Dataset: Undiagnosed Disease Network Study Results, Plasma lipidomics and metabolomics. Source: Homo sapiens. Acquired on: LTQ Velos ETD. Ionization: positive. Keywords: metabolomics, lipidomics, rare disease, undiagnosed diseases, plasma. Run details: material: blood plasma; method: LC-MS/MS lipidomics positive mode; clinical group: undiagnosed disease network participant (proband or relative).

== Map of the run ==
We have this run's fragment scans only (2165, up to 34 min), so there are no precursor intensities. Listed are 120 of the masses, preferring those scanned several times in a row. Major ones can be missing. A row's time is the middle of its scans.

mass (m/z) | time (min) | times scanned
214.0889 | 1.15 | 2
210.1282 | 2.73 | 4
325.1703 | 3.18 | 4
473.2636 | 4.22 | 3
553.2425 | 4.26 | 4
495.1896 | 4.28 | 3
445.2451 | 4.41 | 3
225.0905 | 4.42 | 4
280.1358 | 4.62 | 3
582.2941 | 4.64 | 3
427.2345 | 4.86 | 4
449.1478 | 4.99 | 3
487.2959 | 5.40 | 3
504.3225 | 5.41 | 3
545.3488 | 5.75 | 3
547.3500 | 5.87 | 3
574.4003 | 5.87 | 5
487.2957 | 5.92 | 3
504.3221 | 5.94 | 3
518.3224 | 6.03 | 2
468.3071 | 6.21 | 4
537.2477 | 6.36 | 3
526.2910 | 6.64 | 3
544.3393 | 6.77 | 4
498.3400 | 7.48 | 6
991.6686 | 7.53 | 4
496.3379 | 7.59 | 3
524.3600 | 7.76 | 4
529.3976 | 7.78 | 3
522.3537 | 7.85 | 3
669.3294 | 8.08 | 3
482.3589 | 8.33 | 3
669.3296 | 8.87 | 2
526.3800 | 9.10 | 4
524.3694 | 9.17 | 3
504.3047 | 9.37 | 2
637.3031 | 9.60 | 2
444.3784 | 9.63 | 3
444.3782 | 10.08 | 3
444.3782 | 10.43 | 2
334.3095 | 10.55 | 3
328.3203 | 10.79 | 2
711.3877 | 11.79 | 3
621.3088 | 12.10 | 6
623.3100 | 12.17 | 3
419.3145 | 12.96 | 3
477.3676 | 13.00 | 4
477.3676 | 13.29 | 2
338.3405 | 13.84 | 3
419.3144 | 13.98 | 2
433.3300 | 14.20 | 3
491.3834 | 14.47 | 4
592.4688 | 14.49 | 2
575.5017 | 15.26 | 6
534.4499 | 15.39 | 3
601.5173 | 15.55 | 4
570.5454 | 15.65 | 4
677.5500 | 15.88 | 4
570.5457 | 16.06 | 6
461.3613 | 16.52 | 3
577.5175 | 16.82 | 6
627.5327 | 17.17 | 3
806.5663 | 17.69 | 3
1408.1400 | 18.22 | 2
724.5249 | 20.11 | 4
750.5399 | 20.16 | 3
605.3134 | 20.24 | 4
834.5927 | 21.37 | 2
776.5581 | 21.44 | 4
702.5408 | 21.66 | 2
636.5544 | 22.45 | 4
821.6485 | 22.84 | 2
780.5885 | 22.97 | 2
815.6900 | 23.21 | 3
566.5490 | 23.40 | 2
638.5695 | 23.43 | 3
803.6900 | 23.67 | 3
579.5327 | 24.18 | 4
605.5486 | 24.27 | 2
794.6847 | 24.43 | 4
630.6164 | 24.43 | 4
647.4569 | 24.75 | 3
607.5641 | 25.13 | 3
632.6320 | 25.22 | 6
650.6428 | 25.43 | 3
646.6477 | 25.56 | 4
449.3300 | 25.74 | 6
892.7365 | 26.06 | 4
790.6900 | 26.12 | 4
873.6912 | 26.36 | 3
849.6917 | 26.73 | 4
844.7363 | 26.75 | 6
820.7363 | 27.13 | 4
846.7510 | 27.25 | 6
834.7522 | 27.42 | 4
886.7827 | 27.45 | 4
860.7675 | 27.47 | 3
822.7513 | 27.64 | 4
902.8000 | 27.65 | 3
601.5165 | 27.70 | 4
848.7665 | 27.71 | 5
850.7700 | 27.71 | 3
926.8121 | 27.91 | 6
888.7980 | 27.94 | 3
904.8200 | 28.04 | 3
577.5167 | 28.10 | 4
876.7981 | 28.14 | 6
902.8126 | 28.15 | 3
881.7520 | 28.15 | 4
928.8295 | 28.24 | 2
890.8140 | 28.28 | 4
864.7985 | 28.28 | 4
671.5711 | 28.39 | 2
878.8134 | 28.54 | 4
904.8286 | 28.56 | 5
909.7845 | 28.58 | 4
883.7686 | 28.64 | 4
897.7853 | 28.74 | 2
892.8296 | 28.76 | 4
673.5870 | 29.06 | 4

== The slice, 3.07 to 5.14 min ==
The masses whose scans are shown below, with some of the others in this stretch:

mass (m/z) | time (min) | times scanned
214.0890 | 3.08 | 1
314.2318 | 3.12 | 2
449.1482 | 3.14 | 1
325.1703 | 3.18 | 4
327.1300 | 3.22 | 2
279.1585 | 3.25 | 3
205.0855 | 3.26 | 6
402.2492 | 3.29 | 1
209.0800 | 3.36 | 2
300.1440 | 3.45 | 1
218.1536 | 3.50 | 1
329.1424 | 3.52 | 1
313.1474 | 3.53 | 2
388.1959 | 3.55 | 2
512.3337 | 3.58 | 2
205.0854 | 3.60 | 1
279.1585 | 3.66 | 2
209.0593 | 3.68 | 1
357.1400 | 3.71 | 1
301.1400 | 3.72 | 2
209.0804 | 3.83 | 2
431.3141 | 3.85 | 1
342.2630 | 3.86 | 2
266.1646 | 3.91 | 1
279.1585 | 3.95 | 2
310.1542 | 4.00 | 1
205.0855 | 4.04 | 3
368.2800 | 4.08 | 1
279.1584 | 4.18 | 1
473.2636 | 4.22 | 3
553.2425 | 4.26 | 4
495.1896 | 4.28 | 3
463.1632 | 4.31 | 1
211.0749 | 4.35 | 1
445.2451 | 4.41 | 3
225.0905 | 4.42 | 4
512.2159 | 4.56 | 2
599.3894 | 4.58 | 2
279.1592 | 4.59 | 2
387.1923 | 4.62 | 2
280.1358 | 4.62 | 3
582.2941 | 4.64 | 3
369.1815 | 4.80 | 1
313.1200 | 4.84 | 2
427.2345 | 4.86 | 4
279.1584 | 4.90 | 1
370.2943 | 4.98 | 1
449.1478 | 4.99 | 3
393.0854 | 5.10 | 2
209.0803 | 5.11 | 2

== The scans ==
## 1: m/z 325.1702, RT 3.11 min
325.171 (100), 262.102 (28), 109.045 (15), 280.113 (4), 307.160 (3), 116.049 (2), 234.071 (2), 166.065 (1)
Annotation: The precursor loses H2O (water) to 307.160, C2H7N (dimethylamine or ethylamine) to 280.113. Marker ions: 109.045 fluorobenzyl. C20H21FN2O, seen as [M+H]+. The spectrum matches Citalopram, CN(C)CCCC1(c2ccc(F)cc2)OCc2cc(C#N)ccc21 (MSI level 2).

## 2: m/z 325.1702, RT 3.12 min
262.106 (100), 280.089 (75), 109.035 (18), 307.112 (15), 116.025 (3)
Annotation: Ion formula probably C20H22FN2O+. Much of the strong signal is not assigned to this ion.

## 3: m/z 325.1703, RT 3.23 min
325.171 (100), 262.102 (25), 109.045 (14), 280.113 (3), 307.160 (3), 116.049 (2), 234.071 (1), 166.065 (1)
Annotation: Peaks explained: 307.160 C20H20FN2+, 280.113 C18H15FNO+, 262.102 C18H13FN+, 116.049 C8H6N+, 109.045 C7H6F+. C20H21FN2O, seen as [M+H]+. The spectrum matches Citalopram, CN(C)CCCC1(c2ccc(F)cc2)OCc2cc(C#N)ccc21 (MSI level 2).

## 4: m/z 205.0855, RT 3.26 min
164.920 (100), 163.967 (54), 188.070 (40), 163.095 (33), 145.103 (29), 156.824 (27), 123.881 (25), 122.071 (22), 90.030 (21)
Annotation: Ion formula probably C12H13O3+. This scan alone may not settle the call.

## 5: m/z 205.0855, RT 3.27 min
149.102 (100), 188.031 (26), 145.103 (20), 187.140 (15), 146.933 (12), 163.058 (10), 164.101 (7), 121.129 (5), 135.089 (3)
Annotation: Ion formula probably C12H13O3+. This scan alone may not settle the call. Much of the strong signal is not assigned to this ion.

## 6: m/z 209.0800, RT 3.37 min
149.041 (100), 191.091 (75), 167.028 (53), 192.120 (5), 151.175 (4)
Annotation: Ion formula probably C11H13O4+. This scan alone may not settle the call. Much of the strong signal is not assigned to this ion.

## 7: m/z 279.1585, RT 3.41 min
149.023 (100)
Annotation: Likely formula C16H22O4 ([M+H]+, ion C16H23O4+). (p = 0.86)

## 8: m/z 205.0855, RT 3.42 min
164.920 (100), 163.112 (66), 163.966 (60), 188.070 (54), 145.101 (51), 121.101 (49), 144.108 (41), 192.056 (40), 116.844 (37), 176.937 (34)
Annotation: Ion formula probably C12H13O3+. This scan alone may not settle the call.

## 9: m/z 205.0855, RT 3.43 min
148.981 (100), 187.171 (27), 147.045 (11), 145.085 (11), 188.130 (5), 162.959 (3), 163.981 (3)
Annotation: Ion formula probably C12H13O3+. This scan alone may not settle the call. Much of the strong signal is not assigned to this ion.

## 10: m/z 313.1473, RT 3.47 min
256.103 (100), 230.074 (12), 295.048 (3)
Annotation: Ranked ion formulas (unconfirmed): C17H21N4S+, score 0.40. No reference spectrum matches.

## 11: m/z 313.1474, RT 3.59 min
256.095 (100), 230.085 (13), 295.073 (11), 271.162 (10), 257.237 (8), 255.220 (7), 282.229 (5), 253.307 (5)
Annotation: [M+H]+ of C17H20N4S; best candidate, uncertain: olanzapine, Cc1cc2c(s1)Nc1ccccc1N=C2N1CCN(C)CC1. Much of the strong signal is not assigned to this ion.

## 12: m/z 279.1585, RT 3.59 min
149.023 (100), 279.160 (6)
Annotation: Likely formula C16H22O4 ([M+H]+, ion C16H23O4+). (p = 0.84).
Structure candidates for C16H22O4 [M+H]+, most likely first:
- Dibutyl phthalate, CCCCOC(=O)c1ccccc1C(=O)OCCCC, p=0.32
- Octyl hydrogen phthalate, CCCCCCCCOC(=O)c1ccccc1C(=O)O, p=0.07
- Diisobutyl phthalate, CC(C)COC(=O)c1ccccc1C(=O)OCC(C)C, p=0.07
- something else, p=0.54

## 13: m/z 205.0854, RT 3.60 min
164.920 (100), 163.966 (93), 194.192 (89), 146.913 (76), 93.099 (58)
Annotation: Ion formula probably C12H13O3+. This scan alone may not settle the call.

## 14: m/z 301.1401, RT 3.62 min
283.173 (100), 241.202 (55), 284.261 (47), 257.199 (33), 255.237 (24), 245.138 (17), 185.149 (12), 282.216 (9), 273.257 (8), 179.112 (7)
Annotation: The ion is C16H22NaO4+. Another ion of the same compound would help confirm this.

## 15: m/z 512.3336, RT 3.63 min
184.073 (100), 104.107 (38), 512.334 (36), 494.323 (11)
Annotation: Losses from the precursor: H2O to 494.323. A weak lead: LPC 16:0;O, C24H50NO8P, [M+H]+. (p = 0.99)

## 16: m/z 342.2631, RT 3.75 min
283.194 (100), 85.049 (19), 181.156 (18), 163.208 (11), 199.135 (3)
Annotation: Ion formula probably C19H36NO4+. This scan alone may not settle the call. Much of the strong signal is not assigned to this ion.

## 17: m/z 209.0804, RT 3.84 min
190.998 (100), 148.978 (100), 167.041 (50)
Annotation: Probably not a sample metabolite as such: calcium adduct ion, CaC5H17N2O4+. This scan alone may not settle the call. (p = 0.67)

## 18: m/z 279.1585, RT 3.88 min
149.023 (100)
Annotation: Likely formula C16H22O4 ([M+H]+, ion C16H23O4+). (p = 0.77). Likely class: Benzene and substituted derivatives.
Structure candidates for C16H22O4 [M+H]+, most likely first:
- Dibutyl phthalate, CCCCOC(=O)c1ccccc1C(=O)OCCCC, p=0.28
- Diisobutyl phthalate, CC(C)COC(=O)c1ccccc1C(=O)OCC(C)C, p=0.06
- Octyl hydrogen phthalate, CCCCCCCCOC(=O)c1ccccc1C(=O)O, p=0.05
- something else, p=0.61

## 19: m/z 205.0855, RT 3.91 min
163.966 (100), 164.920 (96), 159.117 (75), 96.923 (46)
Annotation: Ion formula probably C12H13O3+. This scan alone may not settle the call.

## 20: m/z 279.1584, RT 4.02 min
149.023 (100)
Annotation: Tentatively Dibutyl phthalate, CCCCOC(=O)c1ccccc1C(=O)OCCCC or a related isomer (C16H22O4, [M+H]+). (p = 0.52)

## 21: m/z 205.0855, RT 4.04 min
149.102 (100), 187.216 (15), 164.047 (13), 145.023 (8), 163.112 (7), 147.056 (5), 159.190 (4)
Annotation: Ion formula probably C12H13O3+. This scan alone may not settle the call. Much of the strong signal is not assigned to this ion.

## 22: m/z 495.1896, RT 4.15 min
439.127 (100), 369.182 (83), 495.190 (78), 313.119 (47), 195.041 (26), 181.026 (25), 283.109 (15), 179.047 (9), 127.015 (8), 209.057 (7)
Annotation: Losses from the precursor: C4H8 to 439.127. Ranked ion formulas (unconfirmed): C21H37O9P2+, score 0.78. Top candidate: [M+H]+ of C21H36O9P2. Under C21H37O9P2+: fragments: 439.127 C17H29O9P2+, 369.182 C19H30O5P+, 313.119 C15H22O5P+, 195.041 C6H12O5P+. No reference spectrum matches.

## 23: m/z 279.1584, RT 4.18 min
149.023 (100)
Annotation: Likely formula C16H22O4 ([M+H]+, ion C16H23O4+). (p = 0.84).
Structure candidates for C16H22O4 [M+H]+, most likely first:
- Dibutyl phthalate, CCCCOC(=O)c1ccccc1C(=O)OCCCC, p=0.32
- Octyl hydrogen phthalate, CCCCCCCCOC(=O)c1ccccc1C(=O)O, p=0.06
- Diisobutyl phthalate, CC(C)COC(=O)c1ccccc1C(=O)OCC(C)C, p=0.04
- something else, p=0.58

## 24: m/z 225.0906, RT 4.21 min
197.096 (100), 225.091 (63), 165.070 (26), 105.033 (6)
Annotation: Losses from the precursor: CO to 197.096, C2H4O2 to 165.070. Peaks explained: 197.096 C14H13O+, 165.070 C13H9+, 105.033 C7H5O+. [M+H-H2O]+ of C15H14O3; best candidate, uncertain: methyl 2-hydroxy-2,2-diphenylacetate, COC(=O)C(O)(c1ccccc1)c1ccccc1. (p = 0.69).
Structure candidates for C15H14O3 [M+H-H2O]+, most likely first:
- methyl 2-hydroxy-2,2-diphenylacetate, COC(=O)C(O)(c1ccccc1)c1ccccc1, p=0.69
- something else, p=0.31

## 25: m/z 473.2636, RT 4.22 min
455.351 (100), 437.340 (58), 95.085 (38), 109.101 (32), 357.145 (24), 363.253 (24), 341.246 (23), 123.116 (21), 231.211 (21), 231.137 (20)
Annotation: Fragments with one fitting formula: 123.116 C9H15+, 109.101 C8H13+, 95.085 C7H11+. No confident formula. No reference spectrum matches.

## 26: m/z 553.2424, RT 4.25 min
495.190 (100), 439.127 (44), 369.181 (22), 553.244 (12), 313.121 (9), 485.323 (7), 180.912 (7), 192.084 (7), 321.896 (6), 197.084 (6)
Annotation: No confident formula. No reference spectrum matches.

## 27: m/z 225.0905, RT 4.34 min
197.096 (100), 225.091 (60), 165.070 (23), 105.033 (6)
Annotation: Losses from the precursor: CO to 197.096, C2H4O2 to 165.070. Fragment formulas: 197.096 C14H13O+, 165.070 C13H9+, 105.033 C7H5O+. [M+H-H2O]+ of C15H14O3; best candidate, uncertain: methyl 2-hydroxy-2,2-diphenylacetate, COC(=O)C(O)(c1ccccc1)c1ccccc1. (p = 0.69).
Structure candidates for C15H14O3 [M+H-H2O]+, most likely first:
- methyl 2-hydroxy-2,2-diphenylacetate, COC(=O)C(O)(c1ccccc1)c1ccccc1, p=0.69
- something else, p=0.31

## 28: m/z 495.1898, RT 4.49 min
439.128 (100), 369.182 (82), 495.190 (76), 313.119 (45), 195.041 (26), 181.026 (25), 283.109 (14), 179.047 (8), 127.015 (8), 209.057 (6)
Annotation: Losses from the precursor: C4H8 to 439.128. Ranked ion formulas (unconfirmed): C21H37O9P2+, score 0.59. Top candidate: [M+H]+ of C21H36O9P2. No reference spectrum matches.

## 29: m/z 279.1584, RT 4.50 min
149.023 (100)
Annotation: Likely formula C16H22O4 ([M+H]+, ion C16H23O4+). (p = 0.85) Likely class: Benzene and substituted derivatives.

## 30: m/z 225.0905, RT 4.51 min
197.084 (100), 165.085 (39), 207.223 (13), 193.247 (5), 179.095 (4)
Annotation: The ion is C15H13O2+. This scan alone may not settle the call. Much of the strong signal is not assigned to this ion.

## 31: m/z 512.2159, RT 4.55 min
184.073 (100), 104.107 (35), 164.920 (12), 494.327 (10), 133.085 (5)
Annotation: Fragments with one fitting formula: 133.085 C6H13O3+, 104.107 C5H14NO+. Possible markers: 104.107 (choline). No confident formula. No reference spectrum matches.

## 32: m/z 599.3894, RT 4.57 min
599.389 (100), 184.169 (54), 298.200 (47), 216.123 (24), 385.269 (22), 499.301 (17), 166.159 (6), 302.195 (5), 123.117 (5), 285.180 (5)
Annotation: Fragments with one fitting formula: 166.159 C11H20N+, 123.117 C9H15+. Ranked ion formulas (unconfirmed): C31H55N2O9+, score 0.11. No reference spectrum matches.

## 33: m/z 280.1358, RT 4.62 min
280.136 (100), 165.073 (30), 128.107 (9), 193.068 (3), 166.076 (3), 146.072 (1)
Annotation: Peaks explained: 193.068 C11H13OS+, 165.073 C10H13S+, 128.107 C7H14NO+. Best structure, with high confidence: 2-Methyl-4'-(methylthio)-2-morpholinopropiophenone, CSc1ccc(C(=O)C(C)(C)N2CCOCC2)cc1 (C15H21NO2S, [M+H]+). (p = 0.97).
Structure candidates for C15H21NO2S [M+H]+, most likely first:
- 2-Methyl-4'-(methylthio)-2-morpholinopropiophenone, CSc1ccc(C(=O)C(C)(C)N2CCOCC2)cc1, p=0.97
- something else, p=0.03

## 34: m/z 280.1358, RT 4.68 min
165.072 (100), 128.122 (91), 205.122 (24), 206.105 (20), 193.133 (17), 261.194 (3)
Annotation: Ion formula probably C15H22NO2S+.

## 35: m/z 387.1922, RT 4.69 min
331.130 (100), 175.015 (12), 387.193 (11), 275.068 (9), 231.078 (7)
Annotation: Losses from the precursor: C4H8 to 331.130. Ion formula probably C22H23N6O+. May be an in-source fragment. (p = 0.68)

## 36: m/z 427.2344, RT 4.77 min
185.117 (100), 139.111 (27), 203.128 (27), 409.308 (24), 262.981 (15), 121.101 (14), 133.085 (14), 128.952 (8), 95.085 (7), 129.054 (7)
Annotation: Fragments with one fitting formula: 139.111 C9H15O+, 133.085 C6H13O3+, 129.054 C6H9O3+, 121.101 C9H13+, 95.085 C7H11+. No confident formula. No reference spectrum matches.

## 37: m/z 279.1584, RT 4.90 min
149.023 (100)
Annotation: Likely formula C16H22O4 ([M+H]+, ion C16H23O4+). (p = 0.86).
Structure candidates for C16H22O4 [M+H]+, most likely first:
- Dibutyl phthalate, CCCCOC(=O)c1ccccc1C(=O)OCCCC, p=0.32
- Diisobutyl phthalate, CC(C)COC(=O)c1ccccc1C(=O)OCC(C)C, p=0.07
- Octyl hydrogen phthalate, CCCCCCCCOC(=O)c1ccccc1C(=O)O, p=0.07
- something else, p=0.54

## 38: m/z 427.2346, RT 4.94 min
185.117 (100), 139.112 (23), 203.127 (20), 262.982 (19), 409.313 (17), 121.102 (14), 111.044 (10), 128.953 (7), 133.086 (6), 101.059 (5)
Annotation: Fragments with one fitting formula: 139.112 C9H15O+, 111.044 C6H7O2+. No confident formula. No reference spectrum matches.

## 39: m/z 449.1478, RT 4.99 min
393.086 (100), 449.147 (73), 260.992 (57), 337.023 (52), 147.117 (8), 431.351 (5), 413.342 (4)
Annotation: Losses from the precursor: C4H8 to 393.086. Fragments with one fitting formula: 147.117 C11H15+. Ranked ion formulas (unconfirmed): C19H31O8P2+, score 0.30; C24H27NaO5P+, score 0.12. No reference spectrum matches.

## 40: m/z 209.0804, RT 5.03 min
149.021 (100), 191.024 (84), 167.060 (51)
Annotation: Likely siloxane background ion. This scan alone may not settle the call. (p = 0.93)

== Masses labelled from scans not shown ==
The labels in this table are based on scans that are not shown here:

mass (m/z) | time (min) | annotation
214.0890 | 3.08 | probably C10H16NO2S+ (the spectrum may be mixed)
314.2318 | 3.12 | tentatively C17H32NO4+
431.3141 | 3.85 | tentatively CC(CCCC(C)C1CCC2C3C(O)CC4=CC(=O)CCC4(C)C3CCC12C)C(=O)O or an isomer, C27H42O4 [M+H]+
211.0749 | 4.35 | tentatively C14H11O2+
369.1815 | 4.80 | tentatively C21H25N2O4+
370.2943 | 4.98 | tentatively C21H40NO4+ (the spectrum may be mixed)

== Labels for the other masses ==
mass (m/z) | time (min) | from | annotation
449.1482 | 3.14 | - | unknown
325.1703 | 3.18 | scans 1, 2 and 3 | putatively Citalopram, C20H21FN2O [M+H]+
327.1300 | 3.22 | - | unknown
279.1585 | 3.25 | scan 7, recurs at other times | probably C16H22O4 [M+H]+ (perhaps background, or a peak's tail)
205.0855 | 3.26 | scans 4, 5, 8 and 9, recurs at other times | tentatively C12H13O3+ (perhaps background, or a peak's tail)
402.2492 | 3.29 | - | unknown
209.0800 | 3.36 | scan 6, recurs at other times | tentatively C11H13O4+ (the spectrum may be mixed) (perhaps background, or a peak's tail)
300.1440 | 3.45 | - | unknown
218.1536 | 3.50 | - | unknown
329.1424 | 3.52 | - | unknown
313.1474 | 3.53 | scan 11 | tentatively olanzapine, C17H20N4S [M+H]+ (the spectrum may be mixed)
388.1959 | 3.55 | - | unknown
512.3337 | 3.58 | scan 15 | tentatively LPC 16:0;O, C24H50NO8P [M+H]+
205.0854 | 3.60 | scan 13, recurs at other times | tentatively C12H13O3+ (perhaps background, or a peak's tail)
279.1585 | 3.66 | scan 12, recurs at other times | probably C16H22O4 [M+H]+ (perhaps background, or a peak's tail)
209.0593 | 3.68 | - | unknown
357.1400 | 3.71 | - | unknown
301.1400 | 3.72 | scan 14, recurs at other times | probably C16H22NaO4+ (perhaps background, or a peak's tail)
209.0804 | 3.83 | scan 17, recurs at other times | probably a calcium adduct ion (perhaps background, or a peak's tail)
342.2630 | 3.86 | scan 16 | tentatively C19H36NO4+ (the spectrum may be mixed)
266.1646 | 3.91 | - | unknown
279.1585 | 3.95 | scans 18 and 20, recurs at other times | tentatively Dibutyl phthalate or an isomer, C16H22O4 [M+H]+, usually a lab contaminant (perhaps background, or a peak's tail)
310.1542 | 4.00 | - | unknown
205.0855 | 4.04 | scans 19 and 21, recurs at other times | tentatively C12H13O3+ (perhaps background, or a peak's tail)
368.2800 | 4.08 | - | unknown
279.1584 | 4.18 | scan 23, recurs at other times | probably C16H22O4 [M+H]+ (perhaps background, or a peak's tail)
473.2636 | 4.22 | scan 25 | unknown
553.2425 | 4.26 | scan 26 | unknown
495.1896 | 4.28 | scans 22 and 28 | unknown
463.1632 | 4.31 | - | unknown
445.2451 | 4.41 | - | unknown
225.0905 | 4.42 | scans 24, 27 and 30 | tentatively methyl 2-hydroxy-2,2-diphenylacetate, C15H14O3 [M+H-H2O]+
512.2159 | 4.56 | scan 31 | unknown
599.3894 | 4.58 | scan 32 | unknown
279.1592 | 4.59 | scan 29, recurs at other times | probably C16H22O4 [M+H]+ (perhaps background, or a peak's tail)
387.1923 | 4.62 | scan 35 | tentatively C22H23N6O+
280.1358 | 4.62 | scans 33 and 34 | 2-Methyl-4'-(methylthio)-2-morpholinopropiophenone, C15H21NO2S [M+H]+, usually a lab contaminant
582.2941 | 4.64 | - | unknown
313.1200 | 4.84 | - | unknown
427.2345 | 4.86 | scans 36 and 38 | unknown
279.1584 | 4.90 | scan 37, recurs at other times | probably C16H22O4 [M+H]+ (perhaps background, or a peak's tail)
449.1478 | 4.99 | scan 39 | unknown
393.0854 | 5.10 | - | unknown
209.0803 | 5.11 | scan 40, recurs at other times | probably a siloxane background ion (perhaps background, or a peak's tail)